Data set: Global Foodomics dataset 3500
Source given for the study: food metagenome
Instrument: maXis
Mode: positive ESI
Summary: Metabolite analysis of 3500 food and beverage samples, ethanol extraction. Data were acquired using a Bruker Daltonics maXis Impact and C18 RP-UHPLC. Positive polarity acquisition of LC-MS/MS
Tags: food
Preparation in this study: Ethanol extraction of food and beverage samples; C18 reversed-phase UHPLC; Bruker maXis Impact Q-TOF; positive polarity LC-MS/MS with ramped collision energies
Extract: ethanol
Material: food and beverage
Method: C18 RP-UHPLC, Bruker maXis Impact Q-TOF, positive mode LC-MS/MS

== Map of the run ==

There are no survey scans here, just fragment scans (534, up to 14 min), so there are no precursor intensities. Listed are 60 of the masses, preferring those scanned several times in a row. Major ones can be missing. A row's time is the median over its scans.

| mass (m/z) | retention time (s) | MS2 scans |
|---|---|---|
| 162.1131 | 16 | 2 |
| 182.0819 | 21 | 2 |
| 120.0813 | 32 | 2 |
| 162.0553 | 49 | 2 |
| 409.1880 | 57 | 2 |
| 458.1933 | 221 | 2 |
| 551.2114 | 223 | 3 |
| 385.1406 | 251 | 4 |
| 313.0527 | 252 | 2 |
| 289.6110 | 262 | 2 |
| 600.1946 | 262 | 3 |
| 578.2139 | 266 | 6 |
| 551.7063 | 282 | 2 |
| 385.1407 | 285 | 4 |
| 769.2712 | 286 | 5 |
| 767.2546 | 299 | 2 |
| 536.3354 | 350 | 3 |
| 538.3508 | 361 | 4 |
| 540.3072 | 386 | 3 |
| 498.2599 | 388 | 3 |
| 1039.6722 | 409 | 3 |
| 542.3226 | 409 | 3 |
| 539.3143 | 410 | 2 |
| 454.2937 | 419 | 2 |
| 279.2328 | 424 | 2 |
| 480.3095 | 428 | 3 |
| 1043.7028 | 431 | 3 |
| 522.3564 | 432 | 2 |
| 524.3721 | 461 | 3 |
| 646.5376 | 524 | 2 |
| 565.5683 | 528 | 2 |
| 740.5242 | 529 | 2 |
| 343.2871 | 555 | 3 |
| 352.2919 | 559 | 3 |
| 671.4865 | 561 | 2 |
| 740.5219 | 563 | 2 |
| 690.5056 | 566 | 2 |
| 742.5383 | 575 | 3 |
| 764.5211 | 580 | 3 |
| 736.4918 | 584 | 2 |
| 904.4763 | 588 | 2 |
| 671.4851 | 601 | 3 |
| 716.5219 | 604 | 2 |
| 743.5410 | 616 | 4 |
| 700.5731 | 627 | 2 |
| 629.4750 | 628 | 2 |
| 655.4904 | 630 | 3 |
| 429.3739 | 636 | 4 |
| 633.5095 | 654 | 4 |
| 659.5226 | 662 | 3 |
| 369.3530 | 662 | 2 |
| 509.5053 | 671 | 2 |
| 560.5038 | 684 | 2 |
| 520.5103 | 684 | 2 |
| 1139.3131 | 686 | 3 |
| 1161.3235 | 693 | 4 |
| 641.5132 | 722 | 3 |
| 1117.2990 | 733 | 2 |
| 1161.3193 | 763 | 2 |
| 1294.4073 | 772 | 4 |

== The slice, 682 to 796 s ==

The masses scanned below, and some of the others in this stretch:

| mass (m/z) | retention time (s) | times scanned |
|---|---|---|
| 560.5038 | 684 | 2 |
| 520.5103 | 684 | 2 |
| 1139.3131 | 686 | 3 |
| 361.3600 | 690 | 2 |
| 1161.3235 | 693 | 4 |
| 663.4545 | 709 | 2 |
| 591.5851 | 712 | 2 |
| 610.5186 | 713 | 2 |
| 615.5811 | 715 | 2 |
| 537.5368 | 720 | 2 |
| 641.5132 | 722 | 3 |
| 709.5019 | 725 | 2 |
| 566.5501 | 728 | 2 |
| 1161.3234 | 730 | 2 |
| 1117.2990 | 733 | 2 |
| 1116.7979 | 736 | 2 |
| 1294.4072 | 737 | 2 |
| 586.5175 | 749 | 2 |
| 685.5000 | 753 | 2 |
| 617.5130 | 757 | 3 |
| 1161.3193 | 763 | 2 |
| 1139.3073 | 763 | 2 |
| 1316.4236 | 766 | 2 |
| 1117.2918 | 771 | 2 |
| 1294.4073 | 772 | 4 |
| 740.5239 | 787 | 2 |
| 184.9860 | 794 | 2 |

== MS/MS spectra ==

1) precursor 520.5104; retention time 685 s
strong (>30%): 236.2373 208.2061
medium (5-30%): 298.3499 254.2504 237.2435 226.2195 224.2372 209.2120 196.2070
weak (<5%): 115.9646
Probably Cer 34:1;O2, C34H67NO3, as [M+H-H2O]+.
Peaks:
  298.3499 = C20H44N+
  254.2504 = C16H32NO+
  236.2373 = C16H30N+
  224.2372 = C15H30N+
  208.2061 = C14H26N+
  196.2070 = C13H26N+

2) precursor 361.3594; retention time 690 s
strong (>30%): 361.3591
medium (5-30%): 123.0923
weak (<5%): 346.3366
Ion C24H45N2+, likely [M]+ of C24H45N2; structure open. A better scan would help confirm this.
Peaks:
  361.3591 = C24H45N2+ (precursor)
  346.3366 = C23H42N2+•
  123.0923 = C7H11N2+
Chance of each structure for C24H45N2 [M]+:
  CCCCCCCCCCCCCCCCC[n+]1ccc(N(C)C)cc1 (in silico) (0.16)
  something else (0.84)

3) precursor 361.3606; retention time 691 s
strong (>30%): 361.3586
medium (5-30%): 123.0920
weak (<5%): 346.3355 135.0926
Ion C24H45N2+, likely [M]+ of C24H45N2; structure open. A better scan would help confirm this.
Peaks:
  361.3586 = C24H45N2+ (precursor)
  135.0926 = C8H11N2+
  123.0920 = C7H11N2+
Chance of each structure for C24H45N2 [M]+:
  CCCCCCCCCCCCCCCCC[n+]1ccc(N(C)C)cc1 (in silico) (0.15)
  something else (0.85)

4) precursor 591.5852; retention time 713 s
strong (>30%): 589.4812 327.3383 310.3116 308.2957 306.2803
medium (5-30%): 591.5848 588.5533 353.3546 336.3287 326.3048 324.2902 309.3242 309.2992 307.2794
Ion C38H75N2O2+, likely [M+H]+ of C38H74N2O2; structure open.
Peaks:
  591.5848 = C38H75N2O2+ (precursor)
  353.3546 = C22H45N2O+
  336.3287 = C22H42NO+
  327.3383 = C20H43N2O+
  324.2902 = C20H38NO2+
  310.3116 = C20H40NO+
  308.2957 = C20H38NO+
  306.2803 = C20H36NO+

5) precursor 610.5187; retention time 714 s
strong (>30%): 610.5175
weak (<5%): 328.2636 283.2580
Ion C38H69NNaO3+, likely [M+Na]+ of C38H69NO3; structure open. This ion alone may not settle the call.

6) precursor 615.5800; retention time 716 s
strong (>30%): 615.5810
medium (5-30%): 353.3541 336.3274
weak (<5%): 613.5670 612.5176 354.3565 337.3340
Best ion formula, uncertain: C38H76N2NaO2+. A better scan would help confirm this.
Peaks:
  615.5810 = C38H76N2NaO2+ (precursor)
  353.3541 = C22H45N2O+
Chance of each structure for C38H76N2O2 [M+Na]+:
  CCCCCCCCCCCCCCCCCC(=O)NCCNC(=O)CCCCCCCCCCCCCCCCC (0.22)
  something else (0.78)

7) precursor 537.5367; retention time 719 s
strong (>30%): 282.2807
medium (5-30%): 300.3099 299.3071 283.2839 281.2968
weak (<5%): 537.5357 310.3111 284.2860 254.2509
Tentatively N-[2-(hexadecanoylamino)ethyl]hexadecanamide, CCCCCCCCCCCCCCCC(=O)NCCNC(=O)CCCCCCCCCCCCCCC or a related isomer (C34H68N2O2, [M+H]+). Class: Fatty Acyls.
Peaks:
  537.5357 = C34H69N2O2+ (precursor)
  299.3071 = C18H39N2O+
  282.2807 = C18H36NO+
  281.2968 = C18H37N2+

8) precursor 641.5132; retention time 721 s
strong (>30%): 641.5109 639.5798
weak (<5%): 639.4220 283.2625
Best ion formula, uncertain: C39H70NaO5+. A better scan would help confirm this.

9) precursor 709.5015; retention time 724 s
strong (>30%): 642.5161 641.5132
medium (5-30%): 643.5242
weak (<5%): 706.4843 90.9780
Formula candidates: C41H74O5PS+, score 0.13.

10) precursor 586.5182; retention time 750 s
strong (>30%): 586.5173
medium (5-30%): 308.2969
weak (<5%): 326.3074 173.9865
Ion C36H69NNaO3+, likely [M+Na]+ of C36H69NO3; structure open. This ion alone may not settle the call.
Peaks:
  586.5173 = C36H69NNaO3+ (precursor)
  326.3074 = C20H40NO2+
  308.2969 = C20H38NO+

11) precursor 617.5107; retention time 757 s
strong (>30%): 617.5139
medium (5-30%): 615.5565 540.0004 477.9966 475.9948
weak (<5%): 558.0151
Reads as inorganic or metal-containing ion. A better scan would help confirm this.

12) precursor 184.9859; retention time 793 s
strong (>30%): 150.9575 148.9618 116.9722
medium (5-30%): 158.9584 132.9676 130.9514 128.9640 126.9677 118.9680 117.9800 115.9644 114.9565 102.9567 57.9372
Reads as inorganic or metal-containing ion.

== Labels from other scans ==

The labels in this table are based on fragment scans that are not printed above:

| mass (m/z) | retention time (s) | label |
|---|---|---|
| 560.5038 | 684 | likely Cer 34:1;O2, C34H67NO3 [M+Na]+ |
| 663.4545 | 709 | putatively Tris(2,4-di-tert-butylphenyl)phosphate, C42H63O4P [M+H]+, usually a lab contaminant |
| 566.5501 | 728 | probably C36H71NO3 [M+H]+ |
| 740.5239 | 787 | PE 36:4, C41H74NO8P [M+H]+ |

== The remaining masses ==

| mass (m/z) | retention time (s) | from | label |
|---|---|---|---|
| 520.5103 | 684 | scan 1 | likely Cer 34:1;O2, C34H67NO3 [M+H-H2O]+ |
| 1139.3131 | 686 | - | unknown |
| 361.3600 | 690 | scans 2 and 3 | probably C24H45N2 [M]+ |
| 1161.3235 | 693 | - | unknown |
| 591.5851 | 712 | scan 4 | probably C38H74N2O2 [M+H]+ |
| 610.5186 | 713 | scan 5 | probably C38H69NO3 [M+Na]+ |
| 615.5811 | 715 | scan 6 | tentatively C38H76N2NaO2+ |
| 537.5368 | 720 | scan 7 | tentatively N-[2-(hexadecanoylamino)ethyl]hexadecanamide or an isomer, C34H68N2O2 [M+H]+, usually a lab contaminant |
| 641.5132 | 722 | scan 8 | tentatively C39H70NaO5+ |
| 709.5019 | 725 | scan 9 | unknown |
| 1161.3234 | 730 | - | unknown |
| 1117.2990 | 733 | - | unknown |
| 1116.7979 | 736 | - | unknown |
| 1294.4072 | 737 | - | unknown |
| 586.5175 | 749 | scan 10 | probably C36H69NO3 [M+Na]+ |
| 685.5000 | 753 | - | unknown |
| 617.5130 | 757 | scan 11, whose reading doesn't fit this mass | unknown |
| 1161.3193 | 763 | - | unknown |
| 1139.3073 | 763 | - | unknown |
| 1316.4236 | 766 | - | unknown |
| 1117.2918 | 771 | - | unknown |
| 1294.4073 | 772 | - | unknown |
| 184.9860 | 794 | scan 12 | probably an inorganic or metal-containing ion |